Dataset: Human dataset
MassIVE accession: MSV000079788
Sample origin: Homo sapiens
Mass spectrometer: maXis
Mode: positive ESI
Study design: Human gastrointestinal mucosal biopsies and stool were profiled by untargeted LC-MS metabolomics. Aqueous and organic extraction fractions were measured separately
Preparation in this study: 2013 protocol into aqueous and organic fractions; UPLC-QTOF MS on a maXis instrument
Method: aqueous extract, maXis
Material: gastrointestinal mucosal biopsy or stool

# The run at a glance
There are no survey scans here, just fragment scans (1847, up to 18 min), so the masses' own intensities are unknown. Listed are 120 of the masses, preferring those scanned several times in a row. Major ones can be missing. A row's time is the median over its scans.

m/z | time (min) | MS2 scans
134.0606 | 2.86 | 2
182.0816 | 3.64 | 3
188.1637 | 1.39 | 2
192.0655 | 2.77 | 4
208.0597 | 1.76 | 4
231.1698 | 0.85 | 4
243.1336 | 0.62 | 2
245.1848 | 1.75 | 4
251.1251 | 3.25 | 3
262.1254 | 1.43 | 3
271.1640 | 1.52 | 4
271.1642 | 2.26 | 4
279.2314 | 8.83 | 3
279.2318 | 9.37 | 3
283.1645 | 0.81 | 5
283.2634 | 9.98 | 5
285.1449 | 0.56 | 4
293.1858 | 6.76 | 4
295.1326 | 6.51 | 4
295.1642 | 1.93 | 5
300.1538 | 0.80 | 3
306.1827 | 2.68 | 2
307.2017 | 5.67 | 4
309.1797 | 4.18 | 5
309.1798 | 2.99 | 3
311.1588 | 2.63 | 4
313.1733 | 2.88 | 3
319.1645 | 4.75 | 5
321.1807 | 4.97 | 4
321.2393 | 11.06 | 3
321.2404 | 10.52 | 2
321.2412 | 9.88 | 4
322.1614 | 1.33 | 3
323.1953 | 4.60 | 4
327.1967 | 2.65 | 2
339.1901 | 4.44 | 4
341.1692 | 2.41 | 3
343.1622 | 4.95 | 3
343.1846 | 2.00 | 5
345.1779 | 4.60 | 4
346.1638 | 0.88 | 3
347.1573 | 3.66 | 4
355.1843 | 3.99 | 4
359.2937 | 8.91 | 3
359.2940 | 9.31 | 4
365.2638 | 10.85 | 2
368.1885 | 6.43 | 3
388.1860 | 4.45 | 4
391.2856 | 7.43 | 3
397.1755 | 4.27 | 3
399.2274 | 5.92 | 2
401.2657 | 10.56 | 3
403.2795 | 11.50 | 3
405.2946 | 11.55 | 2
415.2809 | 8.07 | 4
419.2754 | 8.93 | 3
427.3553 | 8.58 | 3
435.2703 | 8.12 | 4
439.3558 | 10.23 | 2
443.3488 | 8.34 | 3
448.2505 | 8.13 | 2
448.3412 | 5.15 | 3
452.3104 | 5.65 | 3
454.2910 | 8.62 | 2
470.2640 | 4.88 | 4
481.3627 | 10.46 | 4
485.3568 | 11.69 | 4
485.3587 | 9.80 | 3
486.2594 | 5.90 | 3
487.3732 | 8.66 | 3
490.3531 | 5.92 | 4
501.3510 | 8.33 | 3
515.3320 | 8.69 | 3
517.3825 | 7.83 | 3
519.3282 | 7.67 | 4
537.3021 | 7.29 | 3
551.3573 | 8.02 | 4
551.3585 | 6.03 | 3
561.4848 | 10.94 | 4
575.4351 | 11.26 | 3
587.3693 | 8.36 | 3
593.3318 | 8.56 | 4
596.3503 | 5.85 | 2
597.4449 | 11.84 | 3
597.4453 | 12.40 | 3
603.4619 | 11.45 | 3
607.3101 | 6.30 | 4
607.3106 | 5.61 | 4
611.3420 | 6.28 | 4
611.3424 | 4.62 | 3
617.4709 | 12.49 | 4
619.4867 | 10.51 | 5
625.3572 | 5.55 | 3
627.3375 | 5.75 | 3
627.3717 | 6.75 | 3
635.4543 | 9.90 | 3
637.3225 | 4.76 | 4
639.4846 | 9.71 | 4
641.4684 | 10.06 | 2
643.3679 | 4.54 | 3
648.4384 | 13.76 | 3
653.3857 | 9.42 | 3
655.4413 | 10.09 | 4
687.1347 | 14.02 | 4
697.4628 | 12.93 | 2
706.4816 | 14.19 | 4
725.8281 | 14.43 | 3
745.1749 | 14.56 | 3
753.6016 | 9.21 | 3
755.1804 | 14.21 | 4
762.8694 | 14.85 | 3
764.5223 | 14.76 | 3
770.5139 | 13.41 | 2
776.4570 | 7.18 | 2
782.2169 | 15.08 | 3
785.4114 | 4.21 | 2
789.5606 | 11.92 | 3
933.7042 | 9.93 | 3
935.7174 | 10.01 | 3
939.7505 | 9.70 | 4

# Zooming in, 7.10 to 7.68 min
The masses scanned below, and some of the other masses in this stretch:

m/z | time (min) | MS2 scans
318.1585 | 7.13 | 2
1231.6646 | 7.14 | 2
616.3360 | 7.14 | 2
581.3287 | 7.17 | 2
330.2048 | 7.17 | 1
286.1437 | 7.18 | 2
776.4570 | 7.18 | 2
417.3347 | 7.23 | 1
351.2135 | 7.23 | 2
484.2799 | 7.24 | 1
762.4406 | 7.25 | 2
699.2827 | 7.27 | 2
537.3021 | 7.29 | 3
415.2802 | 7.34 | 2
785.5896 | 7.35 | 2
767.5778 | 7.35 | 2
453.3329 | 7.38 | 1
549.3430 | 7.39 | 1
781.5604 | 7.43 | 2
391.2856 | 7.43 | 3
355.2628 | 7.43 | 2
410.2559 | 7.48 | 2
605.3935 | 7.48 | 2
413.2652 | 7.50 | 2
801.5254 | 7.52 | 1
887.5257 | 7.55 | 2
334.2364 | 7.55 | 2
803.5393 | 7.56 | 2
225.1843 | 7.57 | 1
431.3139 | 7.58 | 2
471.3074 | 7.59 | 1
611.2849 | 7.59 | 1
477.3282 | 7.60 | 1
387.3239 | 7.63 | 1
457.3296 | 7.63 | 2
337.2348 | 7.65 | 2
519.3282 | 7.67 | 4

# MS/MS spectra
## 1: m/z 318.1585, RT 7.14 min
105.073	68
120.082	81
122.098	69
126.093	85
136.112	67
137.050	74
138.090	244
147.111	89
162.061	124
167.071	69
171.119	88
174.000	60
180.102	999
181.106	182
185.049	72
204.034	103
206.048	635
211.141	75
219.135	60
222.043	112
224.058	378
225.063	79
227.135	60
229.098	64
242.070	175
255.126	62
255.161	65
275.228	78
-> Small ions: 136.112 C9H14N+, 120.082 C8H10N+. Formula: undetermined. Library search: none.

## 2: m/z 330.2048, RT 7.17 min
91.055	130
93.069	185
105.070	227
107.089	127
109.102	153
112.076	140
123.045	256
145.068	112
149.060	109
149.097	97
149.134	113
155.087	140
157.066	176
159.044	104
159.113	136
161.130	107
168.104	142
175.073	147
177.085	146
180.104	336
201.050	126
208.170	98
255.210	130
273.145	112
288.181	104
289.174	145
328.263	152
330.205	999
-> Ion formula probably C20H28NO3+. A better scan would help confirm this.

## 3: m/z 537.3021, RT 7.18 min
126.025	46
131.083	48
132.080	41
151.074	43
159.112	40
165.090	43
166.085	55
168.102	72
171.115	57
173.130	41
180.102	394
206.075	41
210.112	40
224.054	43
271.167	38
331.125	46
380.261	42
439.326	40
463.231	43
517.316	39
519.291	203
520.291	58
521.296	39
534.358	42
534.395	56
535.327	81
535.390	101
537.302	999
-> Precursor loses H2O to 519.291, H3PO4 to 439.326. Small ions: 132.080 C9H10N+. Formula: undetermined. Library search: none.

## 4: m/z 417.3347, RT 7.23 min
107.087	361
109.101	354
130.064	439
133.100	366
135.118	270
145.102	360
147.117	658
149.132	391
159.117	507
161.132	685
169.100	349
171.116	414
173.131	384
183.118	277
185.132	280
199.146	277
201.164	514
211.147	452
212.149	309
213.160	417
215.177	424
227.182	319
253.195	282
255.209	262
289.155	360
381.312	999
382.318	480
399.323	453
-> Composition C27H45O3+; not identified further.

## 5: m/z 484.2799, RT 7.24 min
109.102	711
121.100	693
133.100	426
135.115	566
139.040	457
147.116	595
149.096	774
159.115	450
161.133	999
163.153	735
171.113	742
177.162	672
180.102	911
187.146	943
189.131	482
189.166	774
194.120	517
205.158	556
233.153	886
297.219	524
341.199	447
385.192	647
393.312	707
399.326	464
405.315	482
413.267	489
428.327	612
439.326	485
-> Ion formula probably C27H38N3O5+. This ion alone may not settle the call.
Assigned peaks: m/z 413.267 C26H37O4+ (loss of CHN3O); m/z 385.192 C25H25N2O2+; m/z 297.219 C16H29N2O3+; m/z 233.153 C15H21O2+; m/z 205.158 C14H21O+; m/z 180.102 C10H14NO2+; m/z 171.113 C8H15N2O2+; m/z 161.133 C12H17+; m/z 149.096 C10H13O+; m/z 139.040 C7H7O3+; m/z 121.100 C9H13+; m/z 109.102 C8H13+

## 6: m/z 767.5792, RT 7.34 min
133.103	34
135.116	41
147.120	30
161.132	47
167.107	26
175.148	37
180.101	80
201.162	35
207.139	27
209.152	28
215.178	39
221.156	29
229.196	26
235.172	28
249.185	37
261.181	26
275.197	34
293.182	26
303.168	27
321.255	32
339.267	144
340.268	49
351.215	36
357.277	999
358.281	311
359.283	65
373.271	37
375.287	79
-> C48H79O7+; most likely C48H78O7 as [M+H]+. No structure assigned. Likely class: Steroids and steroid derivatives.
Assigned peaks: m/z 375.287 C24H39O3+; m/z 357.277 C24H37O2+; m/z 339.267 C24H35O+; m/z 161.132 C12H17+; m/z 135.116 C10H15+
Structure candidates for C48H78O7 [M+H]+, most likely first: 12% CC(CCC(=O)OC1CCC2(C)C(C1)CC(O)C1C2CCC2(C)C(C(C)CCC(=O)O)CCC12)C1CCC2C3C(O)CC4CC(O)CCC4(C)C3CCC12C; 8% CC(CCC(=O)OC1CCC2(C)C(CCC3C2CC(O)C2(C)C(C(C)CCC(=O)O)CCC32)C1)C1CCC2C3CCC4CC(O)CCC4(C)C3CC(O)C12C; 3% CC(CCC(=O)O)C1CCC2C3C(O)CC4CC(OC(=O)CCC(C)C5CCC6C7CCC8CC(O)CCC8(C)C7CC(O)C56C)CCC4(C)C3CCC12C; 3% CC(CCC(=O)OC1CCC2(C)C(C1)CC(O)C1C2CCC2(C)C(C(C)CCC(=O)O)CCC12)C1CCC2C3CC(O)C4CC(O)CCC4(C)C3CCC12C; 3% CC(CCC(=O)OC1CC2CC(O)CCC2(C)C2CCC3(C)C(C(C)CCC(=O)O)CCC3C12)C1CCC2C3C(O)CC4CC(O)CCC4(C)C3CCC12C; 71% not listed

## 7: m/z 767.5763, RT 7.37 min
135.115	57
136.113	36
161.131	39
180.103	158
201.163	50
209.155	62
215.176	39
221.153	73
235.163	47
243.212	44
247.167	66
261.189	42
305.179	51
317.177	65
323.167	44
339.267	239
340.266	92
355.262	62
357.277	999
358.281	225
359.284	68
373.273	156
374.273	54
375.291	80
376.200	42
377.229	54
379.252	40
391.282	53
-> C48H79O7+; most likely C48H78O7 as [M+H]+. No structure assigned. Likely class: Steroids and steroid derivatives.
Assigned peaks: m/z 391.282 C24H39O4+; m/z 377.229 C29H29+; m/z 375.291 C24H39O3+; m/z 373.273 C24H37O3+; m/z 357.277 C24H37O2+; m/z 355.262 C24H35O2+; m/z 339.267 C24H35O+; m/z 317.177 C19H25O4+; m/z 243.212 C18H27+; m/z 221.153 C14H21O2+; m/z 209.155 C13H21O2+; m/z 201.163 C15H21+
Structure candidates for C48H78O7 [M+H]+, most likely first: 12% CC(CCC(=O)OC1CCC2(C)C(C1)CC(O)C1C2CCC2(C)C(C(C)CCC(=O)O)CCC12)C1CCC2C3C(O)CC4CC(O)CCC4(C)C3CCC12C; 8% CC(CCC(=O)OC1CCC2(C)C(CCC3C2CC(O)C2(C)C(C(C)CCC(=O)O)CCC32)C1)C1CCC2C3CCC4CC(O)CCC4(C)C3CC(O)C12C; 3% CC(CCC(=O)O)C1CCC2C3C(O)CC4CC(OC(=O)CCC(C)C5CCC6C7CCC8CC(O)CCC8(C)C7CC(O)C56C)CCC4(C)C3CCC12C; 3% CC(CCC(=O)OC1CCC2(C)C(C1)CC(O)C1C2CCC2(C)C(C(C)CCC(=O)O)CCC12)C1CCC2C3CC(O)C4CC(O)CCC4(C)C3CCC12C; 3% CC(CCC(=O)OC1CC2CC(O)CCC2(C)C2CCC3(C)C(C(C)CCC(=O)O)CCC3C12)C1CCC2C3C(O)CC4CC(O)CCC4(C)C3CCC12C; 71% not listed

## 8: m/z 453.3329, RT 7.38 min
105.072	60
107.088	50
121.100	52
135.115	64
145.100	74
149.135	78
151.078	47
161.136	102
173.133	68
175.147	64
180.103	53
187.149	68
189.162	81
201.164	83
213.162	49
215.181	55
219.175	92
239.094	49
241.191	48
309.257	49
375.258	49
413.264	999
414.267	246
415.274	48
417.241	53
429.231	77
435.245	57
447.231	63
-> Ion formula probably C30H45O3+. Some main peaks are unassigned, so the spectrum may be mixed.

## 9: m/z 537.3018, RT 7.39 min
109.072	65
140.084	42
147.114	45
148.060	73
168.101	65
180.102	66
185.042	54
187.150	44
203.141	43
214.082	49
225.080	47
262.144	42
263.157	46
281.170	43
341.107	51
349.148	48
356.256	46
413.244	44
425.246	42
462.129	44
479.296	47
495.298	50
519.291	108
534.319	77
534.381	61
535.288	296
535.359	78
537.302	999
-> Precursor loses H2O to 519.291. Formula: undetermined. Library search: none.

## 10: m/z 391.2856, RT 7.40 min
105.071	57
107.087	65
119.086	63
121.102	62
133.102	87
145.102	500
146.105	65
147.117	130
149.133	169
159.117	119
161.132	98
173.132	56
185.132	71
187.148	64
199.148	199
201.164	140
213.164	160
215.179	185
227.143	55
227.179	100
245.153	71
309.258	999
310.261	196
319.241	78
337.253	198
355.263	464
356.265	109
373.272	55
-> 12-Ketolithocholic acid, C24H38O4, [M+H]+, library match (level 2). SMILES CC(CCC(=O)O)C1CCC2C3CCC4CC(O)CCC4(C)C3CC(=O)C12C Isomers are not excluded. (Lipids and lipid-like molecules / Steroids and steroid derivatives).
Assigned peaks: m/z 373.272 C24H37O3+ (loss of H2O); m/z 355.263 C24H35O2+ (loss of 2 H2O); m/z 337.253 C24H33O+ (loss of 3 H2O); m/z 319.241 C24H31+; m/z 309.258 C23H33+; m/z 245.153 C16H21O2+; m/z 227.179 C17H23+; m/z 215.179 C16H23+; m/z 213.164 C16H21+; m/z 201.164 C15H21+; m/z 199.148 C15H19+; m/z 187.148 C14H19+; m/z 185.132 C14H17+; m/z 173.132 C13H17+; m/z 161.132 C12H17+; m/z 159.117 C12H15+; m/z 149.133 C11H17+; m/z 147.117 C11H15+; m/z 145.102 C11H13+; m/z 133.102 C10H13+; m/z 121.102 C9H13+; m/z 119.086 C9H11+; m/z 107.087 C8H11+; m/z 105.071 C8H9+

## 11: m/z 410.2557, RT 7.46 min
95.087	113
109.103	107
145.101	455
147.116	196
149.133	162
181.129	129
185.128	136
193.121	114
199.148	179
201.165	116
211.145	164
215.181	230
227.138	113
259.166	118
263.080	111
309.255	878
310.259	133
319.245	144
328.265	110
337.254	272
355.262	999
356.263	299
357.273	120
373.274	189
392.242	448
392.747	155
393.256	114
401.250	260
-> Small ions: 149.133 C11H17+. Formula: undetermined. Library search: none.

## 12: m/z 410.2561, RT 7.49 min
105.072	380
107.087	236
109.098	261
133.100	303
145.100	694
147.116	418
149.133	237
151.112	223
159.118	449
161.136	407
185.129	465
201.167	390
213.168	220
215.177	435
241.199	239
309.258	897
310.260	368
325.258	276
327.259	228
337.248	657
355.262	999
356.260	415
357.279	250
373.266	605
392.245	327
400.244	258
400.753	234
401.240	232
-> Precursor loses H2O to 392.245. Small ions: 159.118 C12H15+, 149.133 C11H17+, 107.087 C8H11+. Formula: undetermined. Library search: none.

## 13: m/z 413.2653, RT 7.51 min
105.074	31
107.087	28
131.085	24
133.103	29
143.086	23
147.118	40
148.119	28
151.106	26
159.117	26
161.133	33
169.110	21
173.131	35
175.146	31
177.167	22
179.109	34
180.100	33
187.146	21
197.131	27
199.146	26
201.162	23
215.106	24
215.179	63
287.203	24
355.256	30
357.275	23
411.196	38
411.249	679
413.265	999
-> Appears at about the same time as scan 10, and together they fit one molecule, C24H38O4, as [M+H]+ there and [M+Na]+ here. The ion is then C24H38NaO4+.

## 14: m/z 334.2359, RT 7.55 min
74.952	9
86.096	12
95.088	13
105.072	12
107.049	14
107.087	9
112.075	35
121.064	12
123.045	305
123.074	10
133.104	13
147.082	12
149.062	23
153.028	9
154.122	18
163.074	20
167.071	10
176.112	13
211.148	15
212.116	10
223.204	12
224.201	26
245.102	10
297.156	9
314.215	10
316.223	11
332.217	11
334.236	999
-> C20H32NO3+; most likely C20H31NO3 as [M+H]+. No structure assigned.
Assigned peaks: m/z 334.236 precursor; m/z 224.201 C14H26NO+; m/z 154.122 C9H16NO+; m/z 123.045 C7H7O2+; m/z 112.075 C6H10NO+; m/z 107.049 C7H7O+

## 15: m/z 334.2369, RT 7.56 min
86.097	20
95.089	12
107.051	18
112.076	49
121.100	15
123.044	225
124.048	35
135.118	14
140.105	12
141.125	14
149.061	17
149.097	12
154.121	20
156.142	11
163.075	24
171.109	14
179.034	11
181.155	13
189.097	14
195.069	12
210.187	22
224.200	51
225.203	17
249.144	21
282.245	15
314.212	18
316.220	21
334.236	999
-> C20H32NO3+; most likely C20H31NO3 as [M+H]+. No structure assigned.
Assigned peaks: m/z 334.236 precursor; m/z 224.200 C14H26NO+; m/z 210.187 C13H24NO+; m/z 163.075 C10H11O2+; m/z 149.097 C10H13O+; m/z 149.061 C9H9O2+; m/z 123.044 C7H7O2+; m/z 121.100 C9H13+; m/z 112.076 C6H10NO+; m/z 86.097 C5H12N+
Structure candidates for C20H31NO3 [M+H]+, most likely first: 14% N-[10-(3,4-dihydroxyphenyl)decyl]-2-methylprop-2-enamide, C=C(C)C(=O)NCCCCCCCCCCc1ccc(O)c(O)c1; 86% not listed

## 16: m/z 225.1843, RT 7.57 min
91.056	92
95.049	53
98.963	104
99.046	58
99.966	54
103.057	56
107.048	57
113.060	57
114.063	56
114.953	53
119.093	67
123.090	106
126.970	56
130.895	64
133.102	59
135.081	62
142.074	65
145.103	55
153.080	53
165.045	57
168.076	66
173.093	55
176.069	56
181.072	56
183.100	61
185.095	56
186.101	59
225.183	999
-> Ion formula probably C14H25O2+.

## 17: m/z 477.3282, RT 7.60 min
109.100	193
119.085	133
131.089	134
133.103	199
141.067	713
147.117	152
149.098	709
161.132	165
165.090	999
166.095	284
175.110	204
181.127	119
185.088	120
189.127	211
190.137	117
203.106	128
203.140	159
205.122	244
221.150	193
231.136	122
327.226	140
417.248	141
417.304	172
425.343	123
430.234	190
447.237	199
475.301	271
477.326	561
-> Small ions: 147.117 C11H15+. Formula: undetermined. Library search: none.

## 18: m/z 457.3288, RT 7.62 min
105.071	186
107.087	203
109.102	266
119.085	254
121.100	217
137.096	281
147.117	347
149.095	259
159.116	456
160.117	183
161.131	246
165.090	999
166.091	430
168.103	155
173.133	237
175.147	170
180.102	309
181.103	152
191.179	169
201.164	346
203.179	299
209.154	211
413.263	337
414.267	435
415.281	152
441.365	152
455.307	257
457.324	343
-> Ion formula probably C29H45O4+.

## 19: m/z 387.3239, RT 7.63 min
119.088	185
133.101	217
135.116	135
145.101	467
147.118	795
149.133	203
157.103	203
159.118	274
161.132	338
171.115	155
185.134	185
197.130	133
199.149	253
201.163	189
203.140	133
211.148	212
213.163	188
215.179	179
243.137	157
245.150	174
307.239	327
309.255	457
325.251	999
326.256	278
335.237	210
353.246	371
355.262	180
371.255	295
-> Formula candidates: C26H43O2+, score 0.64. Under C26H43O2+: fragments: 325.251 C23H33O+, 215.179 C16H23+, 213.163 C16H21+, 211.148 C16H19+, 201.163 C15H21+, 199.149 C15H19+, 185.134 C14H17+, 161.132 C12H17+, 159.118 C12H15+, 149.133 C11H17+, 147.118 C11H15+, 145.101 C11H13+, 135.116 C10H15+, 133.101 C10H13+. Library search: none.

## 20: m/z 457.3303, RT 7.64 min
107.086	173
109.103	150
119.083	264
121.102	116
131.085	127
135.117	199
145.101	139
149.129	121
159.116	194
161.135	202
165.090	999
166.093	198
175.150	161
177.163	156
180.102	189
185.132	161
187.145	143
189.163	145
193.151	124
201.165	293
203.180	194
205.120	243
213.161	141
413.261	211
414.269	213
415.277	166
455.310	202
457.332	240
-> Ion formula probably C29H45O4+.

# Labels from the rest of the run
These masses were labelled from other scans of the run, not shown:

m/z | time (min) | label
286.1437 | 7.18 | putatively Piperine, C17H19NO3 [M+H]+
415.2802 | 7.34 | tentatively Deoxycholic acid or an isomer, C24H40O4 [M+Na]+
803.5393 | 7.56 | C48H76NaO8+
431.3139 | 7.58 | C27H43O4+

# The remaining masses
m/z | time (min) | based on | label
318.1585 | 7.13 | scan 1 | unknown
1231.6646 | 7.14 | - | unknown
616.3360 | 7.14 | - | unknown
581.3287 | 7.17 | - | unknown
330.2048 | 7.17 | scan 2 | tentatively C20H28NO3+
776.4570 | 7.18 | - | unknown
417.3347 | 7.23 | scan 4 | probably C27H45O3+
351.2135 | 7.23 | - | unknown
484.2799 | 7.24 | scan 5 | tentatively C27H38N3O5+
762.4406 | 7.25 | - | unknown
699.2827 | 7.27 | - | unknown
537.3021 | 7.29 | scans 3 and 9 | unknown
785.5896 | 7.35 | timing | probably [2M+H]+ of the molecule that gives 415.2802 (tentatively Deoxycholic acid or an isomer)
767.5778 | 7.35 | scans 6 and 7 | probably C48H78O7 [M+H]+
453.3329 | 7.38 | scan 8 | tentatively C30H45O3+ (the spectrum may be mixed)
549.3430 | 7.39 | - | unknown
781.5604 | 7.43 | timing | probably [2M+H]+ of the molecule that gives 391.2856 (putatively 12-Ketolithocholic acid)
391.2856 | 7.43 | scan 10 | putatively 12-Ketolithocholic acid, C24H38O4 [M+H]+
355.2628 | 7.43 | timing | probably [M+H-2H2O]+ of the molecule that gives 391.2856 (putatively 12-Ketolithocholic acid)
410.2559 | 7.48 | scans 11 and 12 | unknown
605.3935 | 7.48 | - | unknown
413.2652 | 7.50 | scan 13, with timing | probably [M+Na]+ of the molecule that gives 391.2856 (putatively 12-Ketolithocholic acid)
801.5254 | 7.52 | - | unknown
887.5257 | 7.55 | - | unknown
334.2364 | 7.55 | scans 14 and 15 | probably C20H31NO3 [M+H]+
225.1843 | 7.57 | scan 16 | tentatively C14H25O2+
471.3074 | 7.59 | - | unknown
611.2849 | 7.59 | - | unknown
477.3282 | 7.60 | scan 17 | unknown
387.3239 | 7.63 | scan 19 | unknown
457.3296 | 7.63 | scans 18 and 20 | tentatively C29H45O4+
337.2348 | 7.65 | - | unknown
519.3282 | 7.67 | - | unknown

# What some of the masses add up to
- At 7.34 min, 2 masses probably come from one molecule, tentatively Deoxycholic acid or an isomer (C24H40O4): 415.2802 [M+Na]+ and 785.5896 [2M+H]+.
- At 7.43 min, 4 masses probably come from one molecule, putatively 12-Ketolithocholic acid (C24H38O4): 391.2856 [M+H]+, 413.2652 [M+Na]+, 355.2628 [M+H-2H2O]+ and 781.5604 [2M+H]+.